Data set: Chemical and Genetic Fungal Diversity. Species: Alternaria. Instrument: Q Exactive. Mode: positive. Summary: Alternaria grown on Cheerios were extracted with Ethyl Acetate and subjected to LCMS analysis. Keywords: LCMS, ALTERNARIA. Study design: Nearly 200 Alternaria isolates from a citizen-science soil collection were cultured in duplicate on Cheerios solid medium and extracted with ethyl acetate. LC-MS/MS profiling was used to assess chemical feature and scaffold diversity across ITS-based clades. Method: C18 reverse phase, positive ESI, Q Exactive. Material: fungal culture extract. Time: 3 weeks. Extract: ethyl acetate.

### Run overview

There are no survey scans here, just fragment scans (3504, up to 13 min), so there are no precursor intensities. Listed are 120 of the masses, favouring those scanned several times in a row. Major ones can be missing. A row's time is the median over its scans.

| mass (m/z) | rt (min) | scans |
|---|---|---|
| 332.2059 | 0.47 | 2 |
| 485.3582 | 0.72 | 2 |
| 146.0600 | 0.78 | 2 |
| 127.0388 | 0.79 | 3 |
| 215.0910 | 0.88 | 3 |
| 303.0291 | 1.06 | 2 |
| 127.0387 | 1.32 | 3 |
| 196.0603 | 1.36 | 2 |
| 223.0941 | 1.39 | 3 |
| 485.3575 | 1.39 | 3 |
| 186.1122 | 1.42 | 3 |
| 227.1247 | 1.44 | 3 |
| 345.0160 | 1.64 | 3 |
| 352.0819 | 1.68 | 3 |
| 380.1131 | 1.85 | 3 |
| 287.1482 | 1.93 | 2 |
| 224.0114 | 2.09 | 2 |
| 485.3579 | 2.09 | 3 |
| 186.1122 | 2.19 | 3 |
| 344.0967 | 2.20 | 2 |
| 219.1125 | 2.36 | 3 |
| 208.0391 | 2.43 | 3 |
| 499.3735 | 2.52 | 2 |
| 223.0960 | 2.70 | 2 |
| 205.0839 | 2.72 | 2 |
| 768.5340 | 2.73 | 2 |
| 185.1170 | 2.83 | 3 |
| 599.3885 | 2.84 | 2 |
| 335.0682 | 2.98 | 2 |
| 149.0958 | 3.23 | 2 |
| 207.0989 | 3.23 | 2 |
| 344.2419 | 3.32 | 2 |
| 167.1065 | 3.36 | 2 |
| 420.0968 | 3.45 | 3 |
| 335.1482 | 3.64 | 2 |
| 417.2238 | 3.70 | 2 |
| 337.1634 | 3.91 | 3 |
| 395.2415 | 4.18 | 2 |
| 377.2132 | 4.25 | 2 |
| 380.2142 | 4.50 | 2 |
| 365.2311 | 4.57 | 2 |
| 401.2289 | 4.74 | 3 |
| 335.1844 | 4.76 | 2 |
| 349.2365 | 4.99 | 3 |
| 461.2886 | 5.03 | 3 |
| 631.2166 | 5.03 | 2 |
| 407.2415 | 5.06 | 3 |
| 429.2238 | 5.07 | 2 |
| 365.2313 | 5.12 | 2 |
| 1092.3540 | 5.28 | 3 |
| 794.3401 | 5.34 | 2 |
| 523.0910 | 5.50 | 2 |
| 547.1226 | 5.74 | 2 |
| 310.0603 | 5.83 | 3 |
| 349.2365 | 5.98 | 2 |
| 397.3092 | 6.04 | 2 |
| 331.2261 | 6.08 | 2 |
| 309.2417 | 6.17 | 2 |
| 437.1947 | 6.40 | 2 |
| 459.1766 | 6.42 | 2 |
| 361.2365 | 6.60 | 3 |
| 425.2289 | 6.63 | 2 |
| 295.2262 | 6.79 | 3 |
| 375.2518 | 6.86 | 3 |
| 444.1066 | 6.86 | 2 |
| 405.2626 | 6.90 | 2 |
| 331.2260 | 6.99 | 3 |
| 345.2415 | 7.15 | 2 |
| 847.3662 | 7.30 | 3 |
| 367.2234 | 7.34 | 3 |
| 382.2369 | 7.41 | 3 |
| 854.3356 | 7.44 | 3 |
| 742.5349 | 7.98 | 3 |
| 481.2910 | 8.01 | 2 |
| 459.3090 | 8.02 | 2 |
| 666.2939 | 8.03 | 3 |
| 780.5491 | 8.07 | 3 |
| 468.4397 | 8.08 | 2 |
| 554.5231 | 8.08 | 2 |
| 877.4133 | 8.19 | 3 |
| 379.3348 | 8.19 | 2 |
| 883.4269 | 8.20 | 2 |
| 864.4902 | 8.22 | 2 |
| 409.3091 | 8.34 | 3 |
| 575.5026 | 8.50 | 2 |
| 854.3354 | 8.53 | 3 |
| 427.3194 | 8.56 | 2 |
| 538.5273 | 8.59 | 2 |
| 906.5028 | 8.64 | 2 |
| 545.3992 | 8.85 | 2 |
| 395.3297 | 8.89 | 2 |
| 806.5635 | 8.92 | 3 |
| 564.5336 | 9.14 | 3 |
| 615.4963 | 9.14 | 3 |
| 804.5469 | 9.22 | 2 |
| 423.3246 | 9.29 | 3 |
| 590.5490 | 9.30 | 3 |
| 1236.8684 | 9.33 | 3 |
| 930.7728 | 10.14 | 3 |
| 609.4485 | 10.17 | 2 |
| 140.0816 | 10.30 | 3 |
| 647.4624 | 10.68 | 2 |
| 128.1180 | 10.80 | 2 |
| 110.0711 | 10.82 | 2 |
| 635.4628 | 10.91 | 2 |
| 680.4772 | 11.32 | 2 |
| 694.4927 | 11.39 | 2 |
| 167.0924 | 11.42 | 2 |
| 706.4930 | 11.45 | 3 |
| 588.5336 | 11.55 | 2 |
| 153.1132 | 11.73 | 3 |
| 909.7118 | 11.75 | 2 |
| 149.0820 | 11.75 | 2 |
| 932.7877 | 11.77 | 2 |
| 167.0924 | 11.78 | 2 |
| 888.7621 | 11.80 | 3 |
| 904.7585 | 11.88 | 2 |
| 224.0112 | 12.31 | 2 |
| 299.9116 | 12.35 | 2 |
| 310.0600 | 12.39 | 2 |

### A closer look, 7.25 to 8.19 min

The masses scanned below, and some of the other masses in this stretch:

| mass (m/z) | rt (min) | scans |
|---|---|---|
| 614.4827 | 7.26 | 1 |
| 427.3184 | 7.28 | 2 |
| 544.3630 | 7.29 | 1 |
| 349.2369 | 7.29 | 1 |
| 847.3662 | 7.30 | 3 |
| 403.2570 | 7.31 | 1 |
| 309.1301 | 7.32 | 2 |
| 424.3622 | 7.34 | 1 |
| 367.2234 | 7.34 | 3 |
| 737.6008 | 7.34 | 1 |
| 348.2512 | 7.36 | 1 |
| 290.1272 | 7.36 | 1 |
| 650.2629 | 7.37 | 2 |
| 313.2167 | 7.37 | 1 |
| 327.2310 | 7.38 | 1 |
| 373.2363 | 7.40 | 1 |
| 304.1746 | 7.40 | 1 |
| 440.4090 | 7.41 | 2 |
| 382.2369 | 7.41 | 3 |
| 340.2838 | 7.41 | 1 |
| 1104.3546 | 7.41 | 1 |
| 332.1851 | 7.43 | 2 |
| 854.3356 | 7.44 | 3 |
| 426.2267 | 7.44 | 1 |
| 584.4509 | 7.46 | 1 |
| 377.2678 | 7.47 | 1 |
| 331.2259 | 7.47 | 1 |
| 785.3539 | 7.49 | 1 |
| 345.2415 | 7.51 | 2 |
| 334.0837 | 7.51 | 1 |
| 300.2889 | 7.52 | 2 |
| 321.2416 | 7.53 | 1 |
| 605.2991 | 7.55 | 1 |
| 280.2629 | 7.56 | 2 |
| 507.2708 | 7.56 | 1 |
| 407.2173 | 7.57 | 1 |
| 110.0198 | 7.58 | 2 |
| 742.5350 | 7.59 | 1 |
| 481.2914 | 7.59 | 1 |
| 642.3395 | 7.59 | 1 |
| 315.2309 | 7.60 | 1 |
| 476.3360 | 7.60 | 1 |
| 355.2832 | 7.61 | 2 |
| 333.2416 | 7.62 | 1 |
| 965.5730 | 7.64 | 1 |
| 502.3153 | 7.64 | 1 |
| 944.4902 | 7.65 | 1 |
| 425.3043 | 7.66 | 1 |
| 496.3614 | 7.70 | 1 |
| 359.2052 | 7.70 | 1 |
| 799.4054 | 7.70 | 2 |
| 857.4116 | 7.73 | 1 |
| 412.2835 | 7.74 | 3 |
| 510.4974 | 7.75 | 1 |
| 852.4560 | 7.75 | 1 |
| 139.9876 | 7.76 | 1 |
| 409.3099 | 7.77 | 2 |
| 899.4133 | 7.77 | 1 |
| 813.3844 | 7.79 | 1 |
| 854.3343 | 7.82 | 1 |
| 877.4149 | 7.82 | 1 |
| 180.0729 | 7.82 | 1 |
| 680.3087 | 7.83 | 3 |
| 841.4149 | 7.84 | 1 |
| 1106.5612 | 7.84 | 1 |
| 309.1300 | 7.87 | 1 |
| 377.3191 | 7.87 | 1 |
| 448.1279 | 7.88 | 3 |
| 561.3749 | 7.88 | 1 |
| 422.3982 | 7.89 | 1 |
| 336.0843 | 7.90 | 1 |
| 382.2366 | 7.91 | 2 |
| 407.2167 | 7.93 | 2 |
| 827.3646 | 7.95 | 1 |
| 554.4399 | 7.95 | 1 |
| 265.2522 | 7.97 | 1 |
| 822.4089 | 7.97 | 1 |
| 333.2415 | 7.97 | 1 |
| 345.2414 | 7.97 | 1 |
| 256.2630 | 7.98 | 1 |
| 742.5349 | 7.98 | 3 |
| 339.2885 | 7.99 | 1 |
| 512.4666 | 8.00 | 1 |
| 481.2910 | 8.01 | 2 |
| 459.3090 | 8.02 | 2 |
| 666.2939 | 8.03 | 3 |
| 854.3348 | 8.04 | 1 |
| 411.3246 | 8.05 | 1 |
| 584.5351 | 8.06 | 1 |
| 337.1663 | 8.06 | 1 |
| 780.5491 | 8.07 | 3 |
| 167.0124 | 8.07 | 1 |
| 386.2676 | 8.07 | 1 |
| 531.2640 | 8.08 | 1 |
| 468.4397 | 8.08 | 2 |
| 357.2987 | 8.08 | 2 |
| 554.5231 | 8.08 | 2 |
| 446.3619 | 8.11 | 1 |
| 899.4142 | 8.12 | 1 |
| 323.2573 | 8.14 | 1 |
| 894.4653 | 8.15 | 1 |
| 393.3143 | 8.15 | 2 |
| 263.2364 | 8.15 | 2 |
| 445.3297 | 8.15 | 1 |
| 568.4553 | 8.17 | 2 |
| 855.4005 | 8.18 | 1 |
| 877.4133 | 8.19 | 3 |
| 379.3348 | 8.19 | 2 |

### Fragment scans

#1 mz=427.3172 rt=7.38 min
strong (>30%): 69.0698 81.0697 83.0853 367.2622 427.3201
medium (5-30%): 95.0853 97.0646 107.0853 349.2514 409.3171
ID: Small ions: 107.0853 C8H11+, 97.0646 C6H9O+, 95.0853 C7H11+, 83.0853 C6H11+, 81.0697 C6H9+, 69.0698 C5H9+.

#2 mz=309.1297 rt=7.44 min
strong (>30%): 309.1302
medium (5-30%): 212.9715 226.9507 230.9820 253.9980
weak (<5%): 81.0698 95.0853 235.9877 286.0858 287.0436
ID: Best ion formula, uncertain: C14H22NaO6+. A better scan would help confirm this.

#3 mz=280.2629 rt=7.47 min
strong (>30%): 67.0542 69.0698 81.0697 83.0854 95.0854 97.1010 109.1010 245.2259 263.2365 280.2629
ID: Tentatively the lipid FA 18:2 amide (C18H33NO, [M+H]+). (p = 0.66).
Assigned peaks:
67.0542 = C5H7+
69.0698 = C5H9+
81.0697 = C6H9+
83.0854 = C6H11+
95.0854 = C7H11+
97.1010 = C7H13+
109.1010 = C8H13+
245.2259 = C18H29+ (H2O + NH3 lost)
263.2365 = C18H31O+ (NH3 lost)
280.2629 = C18H34NO+ (precursor)

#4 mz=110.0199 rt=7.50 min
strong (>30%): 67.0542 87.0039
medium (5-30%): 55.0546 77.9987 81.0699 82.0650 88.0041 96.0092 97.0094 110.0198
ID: Reads as inorganic or metal-containing ion. A better scan would help confirm this. (p = 0.89)

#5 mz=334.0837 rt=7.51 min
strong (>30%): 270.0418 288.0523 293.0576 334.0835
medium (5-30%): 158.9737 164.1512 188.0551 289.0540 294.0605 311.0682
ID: Not annotated.

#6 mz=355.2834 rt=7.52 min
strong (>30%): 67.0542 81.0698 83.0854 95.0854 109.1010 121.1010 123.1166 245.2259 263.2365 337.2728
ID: Likely formula C21H38O4 ([M+H]+, ion C21H39O4+). (p = 0.97).
Assigned peaks:
67.0542 = C5H7+
81.0698 = C6H9+
83.0854 = C6H11+
95.0854 = C7H11+
109.1010 = C8H13+
121.1010 = C9H13+
123.1166 = C9H15+
245.2259 = C18H29+
263.2365 = C18H31O+ (C3H8O3 lost)
337.2728 = C21H37O3+ (H2O lost)

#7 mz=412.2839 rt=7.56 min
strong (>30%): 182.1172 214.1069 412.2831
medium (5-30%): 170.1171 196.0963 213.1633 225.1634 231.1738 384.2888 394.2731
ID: Ion formula C26H38NO3+; adduct and structure open. (p = 0.99). Class: Prenol lipids.
Assigned peaks:
170.1171 = C9H16NO2+
182.1172 = C10H16NO2+
196.0963 = C10H14NO3+
213.1633 = C16H21+
225.1634 = C17H21+
231.1738 = C16H23O+
384.2888 = C25H38NO2+ (CO lost)
394.2731 = C26H36NO2+ (H2O lost)
412.2831 = C26H38NO3+ (precursor)

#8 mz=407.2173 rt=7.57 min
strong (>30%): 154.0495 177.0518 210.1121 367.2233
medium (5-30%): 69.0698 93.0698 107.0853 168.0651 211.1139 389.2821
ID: Best ion formula, uncertain: C24H32NaO4+. This ion alone may not settle the call. Much of the strong signal is not assigned to this ion.

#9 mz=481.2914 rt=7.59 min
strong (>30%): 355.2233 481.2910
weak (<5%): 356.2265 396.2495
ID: Likely formula C28H42O5 ([M+Na]+, ion C28H42NaO5+). (p = 0.84).
Assigned peaks:
355.2233 = C21H32NaO3+
481.2910 = C28H42NaO5+ (precursor)

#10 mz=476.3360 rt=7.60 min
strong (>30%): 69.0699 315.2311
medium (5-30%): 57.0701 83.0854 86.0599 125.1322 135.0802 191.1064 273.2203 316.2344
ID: Elutes with scan 9, and the two masses fit one molecule, C28H42O5, as [M+Na]+ there and [M+NH4]+ here. Tentatively Chaxine B, CC(C)C(C)C=CC(C)C1CCC2C(=CC(=O)OC3(C)CCC(O)CC3=O)C(=O)CCC21C or a related isomer (C28H42O5, [M+NH4]+). (p = 0.51).
Assigned peaks:
57.0701 = C4H9+
69.0699 = C5H9+
83.0854 = C6H11+
125.1322 = C9H17+
135.0802 = C9H11O+
191.1064 = C12H15O2+
273.2203 = C19H29O+
315.2311 = C21H31O2+
Candidates for C28H42O5 [M+NH4]+, with the chance of each:
Chaxine B, CC(C)C(C)C=CC(C)C1CCC2C(=CC(=O)OC3(C)CCC(O)CC3=O)C(=O)CCC21C: 33%
CC(C)C(C)C=CC(C)C1CCC2C(=CC(=O)OC3CCC(C)(O)C(=O)C3)C(=O)CCC21C: 14%
other: 53%

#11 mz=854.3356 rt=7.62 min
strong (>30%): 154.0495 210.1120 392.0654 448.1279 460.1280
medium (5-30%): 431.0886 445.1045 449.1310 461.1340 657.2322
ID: Small ions: 154.0495 C7H8NO3+.

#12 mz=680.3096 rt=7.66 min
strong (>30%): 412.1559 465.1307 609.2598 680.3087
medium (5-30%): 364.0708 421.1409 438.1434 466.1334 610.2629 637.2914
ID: Unknown.

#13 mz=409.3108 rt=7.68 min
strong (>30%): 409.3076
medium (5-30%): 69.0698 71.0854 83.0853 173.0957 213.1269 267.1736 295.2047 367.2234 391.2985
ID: Best ion formula, uncertain: C28H41O2+. A better scan would help confirm this. (p = 0.57).
Assigned peaks:
69.0698 = C5H9+
71.0854 = C5H11+
83.0853 = C6H11+
173.0957 = C12H13O+
213.1269 = C15H17O+
267.1736 = C19H23O+
295.2047 = C21H27O+
391.2985 = C28H39O+ (H2O lost)
409.3076 = C28H41O2+ (precursor)

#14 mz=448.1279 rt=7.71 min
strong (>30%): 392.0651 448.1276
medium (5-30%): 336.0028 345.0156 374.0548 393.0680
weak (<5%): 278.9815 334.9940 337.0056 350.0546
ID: Reads as metal adduct ion. (p = 0.50)

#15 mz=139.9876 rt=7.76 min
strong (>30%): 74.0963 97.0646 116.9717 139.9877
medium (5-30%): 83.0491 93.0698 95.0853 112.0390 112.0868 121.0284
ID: Not annotated.

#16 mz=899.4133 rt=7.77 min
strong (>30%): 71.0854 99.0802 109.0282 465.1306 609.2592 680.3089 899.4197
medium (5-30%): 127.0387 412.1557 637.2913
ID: Small ions: 127.0387 C6H7O3+, 109.0282 C6H5O2+, 99.0802 C6H11O+, 71.0854 C5H11+.

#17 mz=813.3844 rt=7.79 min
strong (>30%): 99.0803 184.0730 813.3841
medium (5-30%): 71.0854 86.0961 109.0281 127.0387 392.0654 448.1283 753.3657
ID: Small ions: 127.0387 C6H7O3+, 109.0281 C6H5O2+, 99.0803 C6H11O+, 86.0961 C5H12N+, 71.0854 C5H11+.

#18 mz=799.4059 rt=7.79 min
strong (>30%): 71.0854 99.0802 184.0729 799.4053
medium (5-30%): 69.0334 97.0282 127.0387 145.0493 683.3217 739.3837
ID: Precursor loses C2H4O2 to 739.3837. Small ions: 145.0493 C6H9O4+, 127.0387 C6H7O3+, 99.0802 C6H11O+, 97.0282 C5H5O2+, 71.0854 C5H11+, 69.0334 C4H5O+.

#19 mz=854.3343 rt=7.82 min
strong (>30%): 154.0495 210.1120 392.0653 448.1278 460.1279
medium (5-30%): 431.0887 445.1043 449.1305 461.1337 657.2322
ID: Small ions: 154.0495 C7H8NO3+.

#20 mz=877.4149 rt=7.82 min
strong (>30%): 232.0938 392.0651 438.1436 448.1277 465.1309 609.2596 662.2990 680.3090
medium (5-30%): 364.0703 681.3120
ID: Unassigned.

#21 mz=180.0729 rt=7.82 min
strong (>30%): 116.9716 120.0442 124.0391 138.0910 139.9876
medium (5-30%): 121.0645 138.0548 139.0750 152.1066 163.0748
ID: Unassigned.

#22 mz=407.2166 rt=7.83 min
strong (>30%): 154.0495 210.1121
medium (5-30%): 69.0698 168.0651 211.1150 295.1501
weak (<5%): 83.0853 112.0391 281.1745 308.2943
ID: Small ions: 168.0651 C8H10NO3+, 154.0495 C7H8NO3+, 69.0698 C5H9+. Ranked ion formulas (unconfirmed): C21H31N2O6+ 0.38.

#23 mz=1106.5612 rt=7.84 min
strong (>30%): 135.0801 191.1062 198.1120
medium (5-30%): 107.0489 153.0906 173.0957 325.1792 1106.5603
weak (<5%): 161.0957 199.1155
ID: Small ions: 135.0801 C9H11O+, 107.0489 C7H7O+.

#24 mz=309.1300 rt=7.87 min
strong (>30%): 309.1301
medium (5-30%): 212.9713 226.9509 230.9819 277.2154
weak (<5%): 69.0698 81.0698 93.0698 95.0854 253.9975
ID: Best ion formula, uncertain: C14H22NaO6+. A better scan would help confirm this. (p = 0.71).
Assigned peaks:
69.0698 = C5H9+
81.0698 = C6H9+
93.0698 = C7H9+
95.0854 = C7H11+
309.1301 = C14H22NaO6+ (precursor)

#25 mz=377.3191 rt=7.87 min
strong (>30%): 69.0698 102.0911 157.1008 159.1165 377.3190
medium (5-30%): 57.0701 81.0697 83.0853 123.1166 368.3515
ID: Likely formula C28H44O2 ([M+H-2H2O]+, ion C28H41+). (p = 0.79). Class: Steroids and steroid derivatives.
Assigned peaks:
57.0701 = C4H9+
69.0698 = C5H9+
81.0697 = C6H9+
83.0853 = C6H11+
123.1166 = C9H15+
157.1008 = C12H13+
159.1165 = C12H15+
377.3190 = C28H41+ (precursor)
Candidates for C28H44O2 [M+H-2H2O]+, with the chance of each:
5,6-Epoxyergosterol, CC(C)C(C)C=CC(C)C1CCC2C3=CC4OC45CC(O)CCC5(C)C3CCC21C: 20%
CC(C)C(C)C=CC(C)C1CCC2C3=CCC4(O)CC(O)CCC4(C)C3=CCC21C (in silico): 4%
CC(C)C(C)C=CC(C)C1CCC2C3=CC(O)C4=CC(O)CCC4(C)C3CCC21C (in silico): 4%
other: 72%

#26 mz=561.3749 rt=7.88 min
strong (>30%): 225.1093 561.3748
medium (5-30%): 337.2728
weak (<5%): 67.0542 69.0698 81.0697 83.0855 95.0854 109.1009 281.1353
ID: Best ion formula, uncertain: C31H54NaO7+.
Assigned peaks:
67.0542 = C5H7+
69.0698 = C5H9+
81.0697 = C6H9+
83.0855 = C6H11+
95.0854 = C7H11+
109.1009 = C8H13+
225.1093 = C10H18NaO4+
281.1353 = C13H22NaO5+
337.2728 = C21H37O3+
561.3748 = C31H54NaO7+ (precursor)

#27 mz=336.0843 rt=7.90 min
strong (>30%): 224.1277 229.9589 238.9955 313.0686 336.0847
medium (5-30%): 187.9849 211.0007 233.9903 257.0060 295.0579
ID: Unknown.

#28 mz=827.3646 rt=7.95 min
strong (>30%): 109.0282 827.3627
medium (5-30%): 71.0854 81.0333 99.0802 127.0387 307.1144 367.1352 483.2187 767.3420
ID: Likely formula C38H60O18 ([M+Na]+, ion C38H60NaO18+). (p = 0.87).
Assigned peaks:
71.0854 = C5H11+
81.0333 = C5H5O+
99.0802 = C6H11O+
109.0282 = C6H5O2+
127.0387 = C6H7O3+
307.1144 = C14H20NaO6+
367.1352 = C16H24NaO8+
483.2187 = C22H36NaO10+
767.3420 = C36H56NaO16+ (C2H4O2 lost)
827.3627 = C38H60NaO18+ (precursor)

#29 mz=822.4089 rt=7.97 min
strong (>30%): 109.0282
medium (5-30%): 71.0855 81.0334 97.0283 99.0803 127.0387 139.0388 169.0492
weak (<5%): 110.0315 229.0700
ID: Appears at about the same time as scan 28, and the two masses fit one molecule, C38H60O18, as [M+Na]+ there and [M+NH4]+ here. That would make the ion C38H64NO18+.
Assigned peaks:
71.0855 = C5H11+
81.0334 = C5H5O+
97.0283 = C5H5O2+
99.0803 = C6H11O+
109.0282 = C6H5O2+
127.0387 = C6H7O3+
139.0388 = C7H7O3+
169.0492 = C8H9O4+

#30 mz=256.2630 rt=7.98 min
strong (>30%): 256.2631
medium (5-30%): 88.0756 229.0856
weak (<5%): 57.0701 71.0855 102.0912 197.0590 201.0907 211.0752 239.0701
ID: Tentatively Palmitamide, CCCCCCCCCCCCCCCC(N)=O or a related isomer (C16H33NO, [M+H]+).

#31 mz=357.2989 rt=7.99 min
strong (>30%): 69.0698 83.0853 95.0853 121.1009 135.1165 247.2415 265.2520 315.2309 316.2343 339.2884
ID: Ion formula C21H41O4+; adduct and structure open. (p = 1.00). Class: Glycerolipids.
Assigned peaks:
69.0698 = C5H9+
83.0853 = C6H11+
95.0853 = C7H11+
121.1009 = C9H13+
135.1165 = C10H15+
247.2415 = C18H31+
265.2520 = C18H33O+ (C3H8O3 lost)
339.2884 = C21H39O3+ (H2O lost)

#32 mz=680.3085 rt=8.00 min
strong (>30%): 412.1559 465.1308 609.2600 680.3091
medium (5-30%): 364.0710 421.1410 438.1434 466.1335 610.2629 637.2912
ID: Unknown.

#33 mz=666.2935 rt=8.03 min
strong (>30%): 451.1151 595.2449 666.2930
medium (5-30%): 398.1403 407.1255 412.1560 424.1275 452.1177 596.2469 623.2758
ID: No confident match or formula.

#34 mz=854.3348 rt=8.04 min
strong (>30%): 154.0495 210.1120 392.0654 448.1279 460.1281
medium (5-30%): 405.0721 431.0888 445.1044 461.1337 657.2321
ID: Small ions: 154.0495 C7H8NO3+.

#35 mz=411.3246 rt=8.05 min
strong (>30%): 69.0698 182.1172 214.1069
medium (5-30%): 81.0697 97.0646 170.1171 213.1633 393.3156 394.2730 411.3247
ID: Ion formula C28H43O2+; adduct and structure open. A better scan would help confirm this. Much of the strong signal is not assigned to this ion.

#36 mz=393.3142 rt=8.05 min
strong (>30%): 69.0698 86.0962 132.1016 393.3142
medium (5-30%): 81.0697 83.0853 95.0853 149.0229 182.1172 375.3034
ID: Precursor loses H2O to 375.3034. Small ions: 132.1016 C6H14NO2+, 95.0853 C7H11+, 86.0962 C5H12N+, 83.0853 C6H11+, 81.0697 C6H9+, 69.0698 C5H9+. Possible markers: 86.0962 (leucine or isoleucine immonium).

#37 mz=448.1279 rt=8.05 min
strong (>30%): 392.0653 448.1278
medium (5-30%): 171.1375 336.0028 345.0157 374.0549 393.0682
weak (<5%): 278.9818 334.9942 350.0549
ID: Reads as metal adduct ion. (p = 0.50)

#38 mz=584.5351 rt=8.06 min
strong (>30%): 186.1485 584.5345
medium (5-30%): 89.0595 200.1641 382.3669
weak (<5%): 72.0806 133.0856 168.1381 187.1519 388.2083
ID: Small ions: 168.1381 C10H18NO+, 89.0595 C4H9O2+, 72.0806 C4H10N+. Ranked ion formulas (unconfirmed): C34H70N3O4+ 0.15.

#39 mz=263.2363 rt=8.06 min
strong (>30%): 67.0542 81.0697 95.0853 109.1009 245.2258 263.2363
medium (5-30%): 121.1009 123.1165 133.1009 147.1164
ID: Ion formula C18H31O+; adduct and structure open. (p = 1.00). Class: Fatty Acyls.
Assigned peaks:
67.0542 = C5H7+
81.0697 = C6H9+
95.0853 = C7H11+
109.1009 = C8H13+
121.1009 = C9H13+
123.1165 = C9H15+
133.1009 = C10H13+
147.1164 = C11H15+
245.2258 = C18H29+ (H2O lost)
263.2363 = C18H31O+ (precursor)

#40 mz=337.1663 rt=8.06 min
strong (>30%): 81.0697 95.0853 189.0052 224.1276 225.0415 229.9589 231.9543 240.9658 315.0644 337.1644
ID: Likely nickel adduct ion: NiC18H31O2+. A better scan would help confirm this. (p = 0.93)

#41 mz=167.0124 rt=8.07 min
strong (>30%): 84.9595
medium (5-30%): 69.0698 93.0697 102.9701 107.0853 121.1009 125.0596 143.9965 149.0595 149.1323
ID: Not annotated.

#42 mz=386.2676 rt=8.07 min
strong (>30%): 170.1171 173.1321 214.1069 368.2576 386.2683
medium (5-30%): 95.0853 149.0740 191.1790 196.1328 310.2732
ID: Likely formula C24H35NO3 ([M+H]+, ion C24H36NO3+). (p = 0.78).
Assigned peaks:
95.0853 = C7H11+
170.1171 = C9H16NO2+
173.1321 = C13H17+
191.1790 = C14H23+
196.1328 = C11H18NO2+
368.2576 = C24H34NO2+ (H2O lost)
386.2683 = C24H36NO3+ (precursor)

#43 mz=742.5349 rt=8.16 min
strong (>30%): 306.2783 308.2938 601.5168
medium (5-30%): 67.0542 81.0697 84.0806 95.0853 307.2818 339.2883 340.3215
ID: Ion formula C41H77NO8P+; adduct and structure open. (p = 0.99). Class: Glycerophospholipids.
Assigned peaks:
67.0542 = C5H7+
81.0697 = C6H9+
84.0806 = C5H10N+
95.0853 = C7H11+
306.2783 = C20H36NO+
308.2938 = C20H38NO+
339.2883 = C21H39O3+
340.3215 = C21H42NO2+
601.5168 = C39H69O4+

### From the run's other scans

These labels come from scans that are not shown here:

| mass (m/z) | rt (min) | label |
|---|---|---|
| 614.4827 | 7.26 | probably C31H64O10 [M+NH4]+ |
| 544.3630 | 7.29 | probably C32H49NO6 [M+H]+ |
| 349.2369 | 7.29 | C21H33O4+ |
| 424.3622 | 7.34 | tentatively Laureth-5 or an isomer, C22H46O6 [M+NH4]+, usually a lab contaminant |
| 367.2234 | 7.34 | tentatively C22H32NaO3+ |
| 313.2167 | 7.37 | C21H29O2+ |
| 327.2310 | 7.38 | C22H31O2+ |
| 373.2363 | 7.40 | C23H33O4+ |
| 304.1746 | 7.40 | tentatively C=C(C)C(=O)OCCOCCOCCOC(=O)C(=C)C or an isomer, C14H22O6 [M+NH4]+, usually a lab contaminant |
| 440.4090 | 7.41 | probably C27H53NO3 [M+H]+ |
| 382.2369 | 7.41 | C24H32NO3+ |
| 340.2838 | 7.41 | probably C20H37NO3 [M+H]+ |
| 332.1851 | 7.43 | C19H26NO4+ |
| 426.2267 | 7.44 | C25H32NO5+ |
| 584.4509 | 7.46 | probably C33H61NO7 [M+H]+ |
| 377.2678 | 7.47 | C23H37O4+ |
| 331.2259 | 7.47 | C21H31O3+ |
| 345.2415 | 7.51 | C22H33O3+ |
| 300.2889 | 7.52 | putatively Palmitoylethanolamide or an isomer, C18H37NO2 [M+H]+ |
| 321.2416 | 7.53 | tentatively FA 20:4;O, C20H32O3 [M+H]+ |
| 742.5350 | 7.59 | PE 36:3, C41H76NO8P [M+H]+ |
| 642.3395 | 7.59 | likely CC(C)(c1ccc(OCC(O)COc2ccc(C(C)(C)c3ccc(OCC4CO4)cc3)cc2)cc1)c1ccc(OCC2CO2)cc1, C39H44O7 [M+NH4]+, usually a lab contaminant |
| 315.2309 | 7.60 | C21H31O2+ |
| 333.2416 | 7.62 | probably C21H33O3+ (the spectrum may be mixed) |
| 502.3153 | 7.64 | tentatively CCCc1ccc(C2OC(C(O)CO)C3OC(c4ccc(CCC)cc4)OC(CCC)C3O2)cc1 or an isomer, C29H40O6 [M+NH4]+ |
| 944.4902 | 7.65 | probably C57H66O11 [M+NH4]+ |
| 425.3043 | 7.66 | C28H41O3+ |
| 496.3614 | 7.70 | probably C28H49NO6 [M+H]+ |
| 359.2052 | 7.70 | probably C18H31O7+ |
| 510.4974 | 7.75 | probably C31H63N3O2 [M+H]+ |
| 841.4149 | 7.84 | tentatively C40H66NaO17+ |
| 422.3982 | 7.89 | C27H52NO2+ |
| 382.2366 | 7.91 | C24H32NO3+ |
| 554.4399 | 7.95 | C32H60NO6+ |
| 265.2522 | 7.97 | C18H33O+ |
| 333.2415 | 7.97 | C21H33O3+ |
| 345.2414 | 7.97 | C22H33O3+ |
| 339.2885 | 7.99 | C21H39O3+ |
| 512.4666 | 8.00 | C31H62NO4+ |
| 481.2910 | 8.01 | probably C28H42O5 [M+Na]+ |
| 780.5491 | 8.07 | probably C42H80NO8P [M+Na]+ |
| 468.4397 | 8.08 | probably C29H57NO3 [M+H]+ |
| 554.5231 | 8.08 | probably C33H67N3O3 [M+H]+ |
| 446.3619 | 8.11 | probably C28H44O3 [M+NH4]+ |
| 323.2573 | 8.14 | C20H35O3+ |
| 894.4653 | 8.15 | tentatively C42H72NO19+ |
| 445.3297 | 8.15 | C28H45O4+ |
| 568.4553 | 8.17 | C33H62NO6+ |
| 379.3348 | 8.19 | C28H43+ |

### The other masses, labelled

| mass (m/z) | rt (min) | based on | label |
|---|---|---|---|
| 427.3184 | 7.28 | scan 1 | unlabelled |
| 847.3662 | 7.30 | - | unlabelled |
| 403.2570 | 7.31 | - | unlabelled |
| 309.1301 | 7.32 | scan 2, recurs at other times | tentatively C14H22NaO6+ (perhaps background, or a peak's tail) |
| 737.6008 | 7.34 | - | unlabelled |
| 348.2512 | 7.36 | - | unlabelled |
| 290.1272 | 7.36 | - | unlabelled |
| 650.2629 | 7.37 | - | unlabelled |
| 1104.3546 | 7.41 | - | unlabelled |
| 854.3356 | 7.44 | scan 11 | unlabelled |
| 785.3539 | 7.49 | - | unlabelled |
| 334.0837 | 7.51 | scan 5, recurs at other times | unlabelled (perhaps background, or a peak's tail) |
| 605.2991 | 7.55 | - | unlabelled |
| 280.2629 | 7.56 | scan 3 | tentatively FA 18:2 amide, C18H33NO [M+H]+ |
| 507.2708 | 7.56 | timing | probably [M+Na]+ of the molecule that gives 502.3153 (C29H40O6) |
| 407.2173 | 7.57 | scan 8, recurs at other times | tentatively C24H32NaO4+ (the spectrum may be mixed) (perhaps background, or a peak's tail) |
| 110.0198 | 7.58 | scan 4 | probably an inorganic or metal-containing ion |
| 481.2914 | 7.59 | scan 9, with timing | probably [M+Na]+ of the molecule that gives 476.3360 (tentatively Chaxine B or an isomer) |
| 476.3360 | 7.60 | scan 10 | tentatively Chaxine B or an isomer, C28H42O5 [M+NH4]+ |
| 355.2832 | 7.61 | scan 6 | probably C21H38O4 [M+H]+ |
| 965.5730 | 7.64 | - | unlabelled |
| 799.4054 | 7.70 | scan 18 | unlabelled |
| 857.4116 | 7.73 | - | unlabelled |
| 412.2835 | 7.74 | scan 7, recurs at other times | C26H38NO3+ (perhaps background, or a peak's tail) |
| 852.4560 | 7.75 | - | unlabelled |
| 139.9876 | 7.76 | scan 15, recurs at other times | unlabelled (perhaps background, or a peak's tail) |
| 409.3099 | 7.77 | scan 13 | tentatively C28H41O2+ |
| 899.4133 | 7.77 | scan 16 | unlabelled |
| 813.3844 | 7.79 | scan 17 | unlabelled |
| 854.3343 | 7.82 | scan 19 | unlabelled |
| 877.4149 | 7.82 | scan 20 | unlabelled |
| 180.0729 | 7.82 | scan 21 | unlabelled |
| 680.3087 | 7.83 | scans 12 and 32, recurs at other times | unlabelled (perhaps background, or a peak's tail) |
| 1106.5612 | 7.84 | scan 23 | unlabelled |
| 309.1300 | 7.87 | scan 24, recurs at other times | tentatively C14H22NaO6+ (perhaps background, or a peak's tail) |
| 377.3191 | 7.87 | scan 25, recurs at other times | probably C28H44O2 [M+H-2H2O]+ (perhaps background, or a peak's tail) |
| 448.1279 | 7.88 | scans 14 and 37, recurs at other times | probably a metal adduct ion (perhaps background, or a peak's tail) |
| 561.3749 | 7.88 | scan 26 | tentatively C31H54NaO7+ |
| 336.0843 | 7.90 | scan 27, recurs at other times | unlabelled (perhaps background, or a peak's tail) |
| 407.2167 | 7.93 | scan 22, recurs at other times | unlabelled (perhaps background, or a peak's tail) |
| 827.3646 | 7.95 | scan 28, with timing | probably [M+Na]+ of the molecule that gives 822.4089 (C38H60O18) |
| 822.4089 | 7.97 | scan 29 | probably C38H60O18 [M+NH4]+ |
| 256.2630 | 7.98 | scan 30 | tentatively Palmitamide or an isomer, C16H33NO [M+H]+, usually a lab contaminant |
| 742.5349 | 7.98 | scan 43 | C41H77NO8P+ |
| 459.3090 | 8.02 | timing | probably [M+H]+ of the molecule that gives 481.2910 (C28H42O5) |
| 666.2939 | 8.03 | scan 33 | unlabelled |
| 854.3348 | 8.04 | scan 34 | unlabelled |
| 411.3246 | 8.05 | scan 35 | probably C28H43O2+ (the spectrum may be mixed) |
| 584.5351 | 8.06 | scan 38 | unlabelled |
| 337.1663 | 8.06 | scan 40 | probably a nickel adduct ion |
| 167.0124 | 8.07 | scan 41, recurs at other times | unlabelled (perhaps background, or a peak's tail) |
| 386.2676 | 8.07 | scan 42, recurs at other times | probably C24H35NO3 [M+H]+ (perhaps background, or a peak's tail) |
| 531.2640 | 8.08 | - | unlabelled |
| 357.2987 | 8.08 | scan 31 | C21H41O4+ |
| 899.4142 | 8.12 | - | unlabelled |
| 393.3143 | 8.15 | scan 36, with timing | probably [M+H-2H2O]+ of the molecule that gives 446.3619 (C28H44O3) |
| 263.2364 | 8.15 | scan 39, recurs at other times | C18H31O+ (perhaps background, or a peak's tail) |
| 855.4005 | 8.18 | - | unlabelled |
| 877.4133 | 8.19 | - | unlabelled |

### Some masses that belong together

- At 7.60 min, 2 masses probably come from one molecule, tentatively Chaxine B or an isomer (C28H42O5): 476.3360 [M+NH4]+ and 481.2914 [M+Na]+.
- At 7.64 min, 2 masses probably come from one molecule, tentatively CCCc1ccc(C2OC(C(O)CO)C3OC(c4ccc(CCC)cc4)OC(CCC)C3O2)cc1 or an isomer (C29H40O6): 502.3153 [M+NH4]+ and 507.2708 [M+Na]+.
- At 7.97 min, 2 masses probably come from one molecule, C38H60O18: 822.4089 [M+NH4]+ and 827.3646 [M+Na]+.
- At 8.01 min, 2 masses probably come from one molecule, C28H42O5: 481.2910 [M+Na]+ and 459.3090 [M+H]+.
- At 8.11 min, 2 masses probably come from one molecule, C28H44O3: 446.3619 [M+NH4]+ and 393.3143 [M+H-2H2O]+.